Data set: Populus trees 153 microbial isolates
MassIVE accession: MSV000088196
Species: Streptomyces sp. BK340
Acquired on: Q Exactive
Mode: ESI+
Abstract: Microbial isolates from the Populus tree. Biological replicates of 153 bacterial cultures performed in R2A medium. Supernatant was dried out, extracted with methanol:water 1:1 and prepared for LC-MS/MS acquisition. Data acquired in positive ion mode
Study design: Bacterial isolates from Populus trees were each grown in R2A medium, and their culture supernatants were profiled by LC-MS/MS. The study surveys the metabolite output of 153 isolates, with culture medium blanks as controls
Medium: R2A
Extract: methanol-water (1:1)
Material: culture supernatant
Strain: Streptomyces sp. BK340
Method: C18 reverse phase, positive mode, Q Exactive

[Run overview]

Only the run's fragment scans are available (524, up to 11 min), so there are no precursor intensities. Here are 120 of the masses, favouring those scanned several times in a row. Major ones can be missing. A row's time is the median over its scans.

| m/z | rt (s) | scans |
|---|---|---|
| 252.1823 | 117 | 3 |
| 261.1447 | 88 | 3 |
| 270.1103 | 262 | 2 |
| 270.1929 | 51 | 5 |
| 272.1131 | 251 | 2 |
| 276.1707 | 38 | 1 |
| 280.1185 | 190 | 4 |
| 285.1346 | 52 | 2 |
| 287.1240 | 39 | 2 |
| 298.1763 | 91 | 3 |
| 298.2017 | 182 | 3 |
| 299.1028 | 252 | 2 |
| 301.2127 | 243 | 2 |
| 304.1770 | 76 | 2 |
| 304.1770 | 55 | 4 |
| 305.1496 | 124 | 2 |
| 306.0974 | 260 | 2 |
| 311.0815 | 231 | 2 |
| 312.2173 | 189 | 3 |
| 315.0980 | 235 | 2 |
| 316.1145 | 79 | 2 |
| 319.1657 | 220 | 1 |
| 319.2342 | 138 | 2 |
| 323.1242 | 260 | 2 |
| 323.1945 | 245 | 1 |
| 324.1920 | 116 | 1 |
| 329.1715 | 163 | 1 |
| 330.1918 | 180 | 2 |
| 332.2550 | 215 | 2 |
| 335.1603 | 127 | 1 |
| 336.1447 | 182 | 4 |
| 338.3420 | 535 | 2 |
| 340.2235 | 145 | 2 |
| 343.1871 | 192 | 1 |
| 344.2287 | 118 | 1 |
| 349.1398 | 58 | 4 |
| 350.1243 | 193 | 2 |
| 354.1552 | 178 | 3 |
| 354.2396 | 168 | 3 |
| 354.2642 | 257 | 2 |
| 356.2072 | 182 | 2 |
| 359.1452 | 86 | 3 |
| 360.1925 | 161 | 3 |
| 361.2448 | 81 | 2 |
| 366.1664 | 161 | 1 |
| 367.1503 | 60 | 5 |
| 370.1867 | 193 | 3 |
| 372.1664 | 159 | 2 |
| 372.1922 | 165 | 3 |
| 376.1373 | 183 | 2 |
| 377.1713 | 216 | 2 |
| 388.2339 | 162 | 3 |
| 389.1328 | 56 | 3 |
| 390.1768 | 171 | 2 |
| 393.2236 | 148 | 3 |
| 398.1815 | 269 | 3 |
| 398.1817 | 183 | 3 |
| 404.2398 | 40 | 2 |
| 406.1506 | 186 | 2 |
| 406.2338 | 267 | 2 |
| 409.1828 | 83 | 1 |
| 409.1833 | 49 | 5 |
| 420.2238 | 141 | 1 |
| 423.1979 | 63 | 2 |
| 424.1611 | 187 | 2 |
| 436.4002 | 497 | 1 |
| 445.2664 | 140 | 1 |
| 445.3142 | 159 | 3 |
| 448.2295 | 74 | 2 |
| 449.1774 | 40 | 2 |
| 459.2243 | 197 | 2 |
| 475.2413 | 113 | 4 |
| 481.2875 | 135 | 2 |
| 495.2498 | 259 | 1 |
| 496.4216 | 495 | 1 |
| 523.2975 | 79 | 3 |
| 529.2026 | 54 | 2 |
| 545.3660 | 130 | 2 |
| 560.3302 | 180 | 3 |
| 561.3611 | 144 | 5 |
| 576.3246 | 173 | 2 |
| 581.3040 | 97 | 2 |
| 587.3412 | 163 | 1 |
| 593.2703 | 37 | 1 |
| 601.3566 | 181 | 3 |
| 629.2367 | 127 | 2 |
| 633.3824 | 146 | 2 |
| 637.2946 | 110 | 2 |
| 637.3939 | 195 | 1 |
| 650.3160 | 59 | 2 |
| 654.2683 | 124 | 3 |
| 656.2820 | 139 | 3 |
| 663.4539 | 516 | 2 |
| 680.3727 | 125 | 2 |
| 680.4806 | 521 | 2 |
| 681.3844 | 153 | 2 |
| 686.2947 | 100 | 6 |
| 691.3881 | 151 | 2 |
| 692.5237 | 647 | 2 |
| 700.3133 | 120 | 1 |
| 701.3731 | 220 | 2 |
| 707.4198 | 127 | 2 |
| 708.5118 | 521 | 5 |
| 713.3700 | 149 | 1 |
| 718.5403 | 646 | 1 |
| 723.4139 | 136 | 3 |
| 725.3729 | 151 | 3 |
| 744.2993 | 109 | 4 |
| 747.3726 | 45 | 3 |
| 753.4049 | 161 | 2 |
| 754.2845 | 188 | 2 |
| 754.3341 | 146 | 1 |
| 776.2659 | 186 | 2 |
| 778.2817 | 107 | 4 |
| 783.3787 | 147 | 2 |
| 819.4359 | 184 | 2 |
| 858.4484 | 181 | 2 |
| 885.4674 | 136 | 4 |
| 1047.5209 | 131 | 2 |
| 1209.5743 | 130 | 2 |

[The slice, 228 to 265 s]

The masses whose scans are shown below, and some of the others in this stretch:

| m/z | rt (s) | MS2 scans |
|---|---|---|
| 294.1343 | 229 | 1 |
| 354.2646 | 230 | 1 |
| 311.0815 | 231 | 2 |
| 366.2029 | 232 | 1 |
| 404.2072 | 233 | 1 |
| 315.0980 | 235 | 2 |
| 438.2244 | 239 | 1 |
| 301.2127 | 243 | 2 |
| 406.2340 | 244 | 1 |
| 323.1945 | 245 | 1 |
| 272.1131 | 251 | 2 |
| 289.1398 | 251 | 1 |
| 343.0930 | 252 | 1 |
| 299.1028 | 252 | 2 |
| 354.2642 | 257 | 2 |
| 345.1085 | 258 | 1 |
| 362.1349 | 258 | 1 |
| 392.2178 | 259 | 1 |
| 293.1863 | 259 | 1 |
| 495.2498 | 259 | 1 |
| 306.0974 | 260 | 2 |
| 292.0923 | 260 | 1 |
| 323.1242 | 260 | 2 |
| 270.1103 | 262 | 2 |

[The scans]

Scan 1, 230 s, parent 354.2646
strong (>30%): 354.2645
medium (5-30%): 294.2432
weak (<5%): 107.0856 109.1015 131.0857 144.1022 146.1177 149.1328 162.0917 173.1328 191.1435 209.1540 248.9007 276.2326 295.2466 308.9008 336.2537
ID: Composition C20H36NO4+; not identified further.
Fragment ions:
- 107.0856 = C8H11+
- 109.1015 = C8H13+
- 149.1328 = C11H17+
- 162.0917 = C10H12NO+
- 173.1328 = C13H17+
- 276.2326 = C18H30NO+ loss of C2H6O3
- 294.2432 = C18H32NO2+ loss of C2H4O2
- 336.2537 = C20H34NO3+ loss of H2O
- 354.2645 = C20H36NO4+ (precursor)

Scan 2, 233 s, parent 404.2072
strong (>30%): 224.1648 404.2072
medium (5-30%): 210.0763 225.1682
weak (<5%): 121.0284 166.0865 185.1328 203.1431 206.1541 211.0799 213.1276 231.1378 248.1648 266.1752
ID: Best ion formula, uncertain: C22H30NO6+.
Chance of each structure for C22H26O6 [M+NH4]+:
- 17% Tofogliflozin, CCc1ccc(Cc2ccc3c(c2)C2(OC3)OC(CO)C(O)C(O)C2O)cc1
- 83% not listed
Fragment ions:
- 121.0284 = C7H5O2+
- 185.1328 = C14H17+
- 206.1541 = C13H20NO+ loss of C9H10O5
- 210.0763 = C10H12NO4+ loss of C12H18O2
- 224.1648 = C13H22NO2+ loss of C9H8O4
- 231.1378 = C15H19O2+ loss of C7H11NO4
- 248.1648 = C15H22NO2+ loss of C7H8O4
- 266.1752 = C15H24NO3+ loss of C7H6O3
- 404.2072 = C22H30NO6+ (precursor)

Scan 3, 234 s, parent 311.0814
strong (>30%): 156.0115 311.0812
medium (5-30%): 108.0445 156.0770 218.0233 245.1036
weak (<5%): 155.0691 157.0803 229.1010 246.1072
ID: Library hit: Sulfadimethoxine; C12H14N4O4S; [M+H]+; COc1cc(NS(=O)(=O)c2ccc(N)cc2)nc(OC)n1. Belongs to Benzenoids / Benzene and substituted derivatives.
Fragment ions:
- 108.0445 = C6H6NO+
- 156.0115 = C6H6NO2S+ from *S(=O)(=O)c1ccc(N)cc1
- 156.0770 = C6H10N3O2+ from *Nc1cc(OC)nc(OC)n1
- 218.0233 = C6H8N3O4S+ from *S(=O)(=O)Nc1cc(OC)nc(OC)n1
- 245.1036 = C12H13N4O2+ loss of H2O2S
- 311.0812 = C12H15N4O4S+ (precursor)

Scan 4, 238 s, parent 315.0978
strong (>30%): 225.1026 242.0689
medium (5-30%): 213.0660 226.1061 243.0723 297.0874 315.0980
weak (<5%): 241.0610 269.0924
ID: Ion C16H15N2O5+, likely [M+H]+ of C16H14N2O5; structure open.
Fragment ions:
- 213.0660 = C12H9N2O2+ loss of C4H6O3
- 225.1026 = C14H13N2O+ loss of C2H2O4
- 242.0689 = C13H10N2O3+•
- 297.0874 = C16H13N2O4+ loss of H2O
- 315.0980 = C16H15N2O5+ (precursor)

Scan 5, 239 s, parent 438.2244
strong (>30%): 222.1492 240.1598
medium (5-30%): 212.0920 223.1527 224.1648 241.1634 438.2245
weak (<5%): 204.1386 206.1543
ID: Candidate ion formulas, none certain: C21H32N3O7+, score 0.15. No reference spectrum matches.

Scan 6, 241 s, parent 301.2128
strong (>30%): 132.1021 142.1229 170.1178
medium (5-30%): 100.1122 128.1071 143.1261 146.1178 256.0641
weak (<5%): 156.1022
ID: Ion C15H29N2O4+, likely [M+H]+ of C15H28N2O4; structure open. Likely class: Carboxylic acids and derivatives.
Fragment ions:
- 100.1122 = C6H14N+
- 128.1071 = C7H14NO+ loss of C8H15NO3
- 132.1021 = C6H14NO2+ loss of C9H15NO2
- 142.1229 = C8H16NO+ loss of C7H13NO3
- 146.1178 = C7H16NO2+ loss of C8H13NO2
- 170.1178 = C9H16NO2+ loss of C6H13NO2

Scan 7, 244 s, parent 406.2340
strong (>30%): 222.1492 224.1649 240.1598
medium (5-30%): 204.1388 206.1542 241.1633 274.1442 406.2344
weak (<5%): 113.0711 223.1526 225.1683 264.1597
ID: Best ion formula, uncertain: C21H32N3O5+.
Fragment ions:
- 204.1388 = C13H18NO+
- 206.1542 = C13H20NO+
- 222.1492 = C13H20NO2+ loss of C8H12N2O3
- 224.1649 = C13H22NO2+ loss of C8H10N2O3
- 240.1598 = C13H22NO3+ loss of C8H10N2O2
- 274.1442 = C16H20NO3+ loss of C5H12N2O2
- 406.2344 = C21H32N3O5+ (precursor)

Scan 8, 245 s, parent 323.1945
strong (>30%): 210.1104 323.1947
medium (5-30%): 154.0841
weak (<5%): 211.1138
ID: Comes out with scan 6, and the two masses fit one molecule, C15H28N2O4, as [M+H]+ there and [M+Na]+ here. That would make the ion C15H28N2NaO4+.
Fragment ions:
- 154.0841 = C6H13NNaO2+ loss of C9H15NO2
- 210.1104 = C9H17NNaO3+ loss of C6H11NO
- 323.1947 = C15H28N2NaO4+ (precursor)

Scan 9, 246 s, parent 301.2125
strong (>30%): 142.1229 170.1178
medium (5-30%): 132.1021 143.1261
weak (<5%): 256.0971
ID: Ion C15H29N2O4+, likely [M+H]+ of C15H28N2O4; structure open. Likely class: Carboxylic acids and derivatives.
Fragment ions:
- 132.1021 = C6H14NO2+ loss of C9H15NO2
- 142.1229 = C8H16NO+ loss of C7H13NO3
- 170.1178 = C9H16NO2+ loss of C6H13NO2

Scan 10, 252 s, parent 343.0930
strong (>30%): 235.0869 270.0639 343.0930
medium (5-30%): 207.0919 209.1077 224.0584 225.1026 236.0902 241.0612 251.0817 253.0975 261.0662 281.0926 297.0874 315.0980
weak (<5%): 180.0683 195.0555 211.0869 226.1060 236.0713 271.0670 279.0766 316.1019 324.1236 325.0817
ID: Ion C17H15N2O6+, likely [M+H]+ of C17H14N2O6; structure open.
Chance of each structure for C17H14N2O6 [M+H]+:
- 19% CCCc1cc2c(=O)cc(C(=O)O)[nH]c2c2c(=O)cc(C(=O)O)[nH]c12
- 10% CCCc1c2nc(C(=O)O)cc(N)c2cc2c(=O)cc(C(=O)O)oc12
- 10% CC(C)c1cc2c(=O)cc(C(=O)O)[nH]c2c2c(=O)cc(C(=O)O)[nH]c12
- 61% not listed
Fragment ions:
- 207.0919 = C14H11N2+ loss of C3H4O6
- 209.1077 = C14H13N2+ loss of C3H2O6
- 225.1026 = C14H13N2O+ loss of C3H2O5
- 235.0869 = C15H11N2O+ loss of C2H4O5
- 241.0612 = C13H9N2O3+ loss of C4H6O3
- 251.0817 = C15H11N2O2+ loss of C2H4O4
- 253.0975 = C15H13N2O2+ loss of C2H2O4
- 261.0662 = C16H9N2O2+
- 270.0639 = C14H10N2O4+•
- 281.0926 = C16H13N2O3+ loss of CH2O3
- 297.0874 = C16H13N2O4+ loss of CH2O2
- 315.0980 = C16H15N2O5+ loss of CO
- 325.0817 = C17H13N2O5+ loss of H2O
- 343.0930 = C17H15N2O6+ (precursor)

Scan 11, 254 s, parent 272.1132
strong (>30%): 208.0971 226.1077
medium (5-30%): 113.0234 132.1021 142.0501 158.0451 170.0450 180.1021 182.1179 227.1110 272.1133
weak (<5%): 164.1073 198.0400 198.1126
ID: Composition C12H18NO6+; not identified further. Likely class: Carboxylic acids and derivatives.
Fragment ions:
- 113.0234 = C5H5O3+ loss of C7H13NO3
- 132.1021 = C6H14NO2+ loss of C6H4O4
- 142.0501 = C6H8NO3+ loss of C6H10O3
- 158.0451 = C6H8NO4+ loss of C6H10O2
- 164.1073 = C10H14NO+ loss of C2H4O5
- 170.0450 = C7H8NO4+ loss of C5H10O2
- 180.1021 = C10H14NO2+ loss of C2H4O4
- 182.1179 = C10H16NO2+ loss of C2H2O4
- 208.0971 = C11H14NO3+ loss of CH2O2 + H2O
- 226.1077 = C11H16NO4+ loss of CH2O2
- 272.1133 = C12H18NO6+ (precursor)

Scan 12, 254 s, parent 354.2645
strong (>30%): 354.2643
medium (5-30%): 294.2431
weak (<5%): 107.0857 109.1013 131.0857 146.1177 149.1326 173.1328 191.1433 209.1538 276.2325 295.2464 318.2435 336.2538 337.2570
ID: Composition C20H36NO4+; not identified further.
Fragment ions:
- 107.0857 = C8H11+
- 109.1013 = C8H13+
- 149.1326 = C11H17+
- 173.1328 = C13H17+
- 191.1433 = C13H19O+ loss of C7H17NO3
- 209.1538 = C13H21O2+ loss of C7H15NO2
- 276.2325 = C18H30NO+ loss of C2H6O3
- 294.2431 = C18H32NO2+ loss of C2H4O2
- 336.2538 = C20H34NO3+ loss of H2O
- 354.2643 = C20H36NO4+ (precursor)

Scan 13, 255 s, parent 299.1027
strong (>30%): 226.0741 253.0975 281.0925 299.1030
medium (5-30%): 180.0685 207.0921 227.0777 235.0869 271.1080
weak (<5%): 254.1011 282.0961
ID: Composition C16H15N2O4+; not identified further. Likely class: Harmala alkaloids.
Fragment ions:
- 180.0685 = C12H8N2+•
- 207.0921 = C14H11N2+ loss of C2H4O4
- 226.0741 = C13H10N2O2+•
- 235.0869 = C15H11N2O+ loss of CH2O2 + H2O
- 253.0975 = C15H13N2O2+ loss of CH2O2
- 271.1080 = C15H15N2O3+ loss of CO
- 281.0925 = C16H13N2O3+ loss of H2O
- 299.1030 = C16H15N2O4+ (precursor)

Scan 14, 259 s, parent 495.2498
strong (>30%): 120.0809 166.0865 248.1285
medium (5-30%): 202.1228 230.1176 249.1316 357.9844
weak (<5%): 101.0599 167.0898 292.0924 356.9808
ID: Best ion formula, uncertain: C28H35N2O6+.
Fragment ions:
- 120.0809 = C8H10N+
- 166.0865 = C9H12NO2+
- 202.1228 = C13H16NO+
- 230.1176 = C14H16NO2+
- 248.1285 = C14H18NO3+

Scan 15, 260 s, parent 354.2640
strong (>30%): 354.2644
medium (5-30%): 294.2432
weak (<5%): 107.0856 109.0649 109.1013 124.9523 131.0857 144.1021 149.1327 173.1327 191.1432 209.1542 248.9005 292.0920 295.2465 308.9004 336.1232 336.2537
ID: Composition C20H36NO4+; not identified further.
Fragment ions:
- 107.0856 = C8H11+
- 109.0649 = C7H9O+
- 109.1013 = C8H13+
- 131.0857 = C10H11+
- 144.1021 = C7H14NO2+
- 149.1327 = C11H17+
- 173.1327 = C13H17+
- 191.1432 = C13H19O+ loss of C7H17NO3
- 209.1542 = C13H21O2+ loss of C7H15NO2
- 294.2432 = C18H32NO2+ loss of C2H4O2
- 336.2537 = C20H34NO3+ loss of H2O
- 354.2644 = C20H36NO4+ (precursor)

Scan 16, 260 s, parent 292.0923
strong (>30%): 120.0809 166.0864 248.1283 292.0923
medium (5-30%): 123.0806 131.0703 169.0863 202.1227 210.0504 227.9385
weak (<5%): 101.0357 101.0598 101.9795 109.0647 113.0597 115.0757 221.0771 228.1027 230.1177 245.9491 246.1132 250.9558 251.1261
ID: By mass alone: 169.0863 C9H13O3+, 131.0703 C6H11O3+, 123.0806 C8H11O+, 120.0809 C8H10N+, 115.0757 C6H11O2+, 109.0647 C7H9O+. Formula: undetermined. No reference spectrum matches.

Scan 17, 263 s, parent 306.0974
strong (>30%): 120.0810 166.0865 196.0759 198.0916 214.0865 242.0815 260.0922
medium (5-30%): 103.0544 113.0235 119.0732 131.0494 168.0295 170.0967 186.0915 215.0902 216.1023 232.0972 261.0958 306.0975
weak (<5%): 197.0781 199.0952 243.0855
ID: Composition C15H16NO6+; not identified further. Likely class: Carboxylic acids and derivatives.
Fragment ions:
- 103.0544 = C8H7+
- 113.0235 = C5H5O3+ loss of C10H11NO3
- 120.0810 = C8H10N+ loss of C7H6O6
- 131.0494 = C9H7O+ loss of C6H9NO5
- 166.0865 = C9H12NO2+ loss of C6H4O4
- 168.0295 = C7H6NO4+ loss of C8H10O2
- 170.0967 = C12H12N+ loss of C3H4O6
- 186.0915 = C12H12NO+ loss of C3H4O5
- 196.0759 = C13H10NO+ loss of C2H6O5
- 198.0916 = C13H12NO+ loss of C2H4O5
- 214.0865 = C13H12NO2+ loss of C2H4O4
- 216.1023 = C13H14NO2+ loss of C2H2O4
- 232.0972 = C13H14NO3+ loss of C2H2O3
- 242.0815 = C14H12NO3+ loss of CH2O2 + H2O
- 260.0922 = C14H14NO4+ loss of CH2O2
- 306.0975 = C15H16NO6+ (precursor)

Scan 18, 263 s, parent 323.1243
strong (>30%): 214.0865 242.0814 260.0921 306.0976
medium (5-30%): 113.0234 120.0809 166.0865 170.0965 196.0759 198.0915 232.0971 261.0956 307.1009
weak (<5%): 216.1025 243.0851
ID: Ion C15H19N2O6+, likely [M+NH4]+ of C15H15NO6; structure open. Likely class: Carboxylic acids and derivatives.
Fragment ions:
- 113.0234 = C5H5O3+
- 120.0809 = C8H10N+
- 166.0865 = C9H12NO2+ loss of C6H7NO4
- 170.0965 = C12H12N+ loss of C3H7NO6
- 196.0759 = C13H10NO+
- 198.0915 = C13H12NO+ loss of C2H7NO5
- 214.0865 = C13H12NO2+ loss of C2H7NO4
- 232.0971 = C13H14NO3+ loss of C2H5NO3
- 242.0814 = C14H12NO3+
- 260.0921 = C14H14NO4+ loss of CH5NO2
- 306.0976 = C15H16NO6+ loss of NH3

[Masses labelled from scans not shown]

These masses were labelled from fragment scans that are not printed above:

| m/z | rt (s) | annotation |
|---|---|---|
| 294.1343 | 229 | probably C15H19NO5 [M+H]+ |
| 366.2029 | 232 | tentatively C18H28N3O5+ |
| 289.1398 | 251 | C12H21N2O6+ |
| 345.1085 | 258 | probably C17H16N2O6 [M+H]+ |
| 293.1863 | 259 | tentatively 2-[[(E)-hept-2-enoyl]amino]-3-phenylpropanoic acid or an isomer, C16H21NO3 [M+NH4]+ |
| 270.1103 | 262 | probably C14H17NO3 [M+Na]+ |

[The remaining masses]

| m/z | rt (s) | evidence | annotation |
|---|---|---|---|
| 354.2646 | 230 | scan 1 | C20H36NO4+ |
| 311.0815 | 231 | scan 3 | putatively Sulfadimethoxine, C12H14N4O4S [M+H]+, often an added standard |
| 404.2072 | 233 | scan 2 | tentatively C22H30NO6+ |
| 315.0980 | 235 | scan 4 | probably C16H14N2O5 [M+H]+ |
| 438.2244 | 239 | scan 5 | no label |
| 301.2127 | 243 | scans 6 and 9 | probably C15H28N2O4 [M+H]+ |
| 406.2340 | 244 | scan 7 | tentatively C21H32N3O5+ |
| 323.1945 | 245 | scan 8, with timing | probably [M+Na]+ of the molecule that gives 301.2127 (C15H28N2O4) |
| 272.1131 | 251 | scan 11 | C12H18NO6+ |
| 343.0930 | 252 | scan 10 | probably C17H14N2O6 [M+H]+ |
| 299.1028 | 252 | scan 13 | C16H15N2O4+ |
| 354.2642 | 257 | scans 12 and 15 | C20H36NO4+ |
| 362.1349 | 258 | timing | probably [M+NH4]+ of the molecule that gives 345.1085 (C17H16N2O6) |
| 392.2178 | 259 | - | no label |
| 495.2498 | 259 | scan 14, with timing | probably [2M+H]+ of the molecule that gives 270.1103 (C14H17NO3) |
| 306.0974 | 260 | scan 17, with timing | probably [M+H]+ of the molecule that gives 323.1242 (C15H15NO6) |
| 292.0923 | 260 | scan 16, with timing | probably [M+2Na-H]+ of the molecule that gives 270.1103 (C14H17NO3) |
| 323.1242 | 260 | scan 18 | probably C15H15NO6 [M+NH4]+ |

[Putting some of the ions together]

- At 243 s, 2 masses probably come from one molecule, C15H28N2O4: 301.2127 [M+H]+ and 323.1945 [M+Na]+.
- At 258 s, 2 masses probably come from one molecule, C17H16N2O6: 345.1085 [M+H]+ and 362.1349 [M+NH4]+.
- At 260 s, 2 masses probably come from one molecule, C15H15NO6: 323.1242 [M+NH4]+ and 306.0974 [M+H]+.
- At 262 s, 3 masses probably come from one molecule, C14H17NO3: 270.1103 [M+Na]+, 292.0923 [M+2Na-H]+ and 495.2498 [2M+H]+.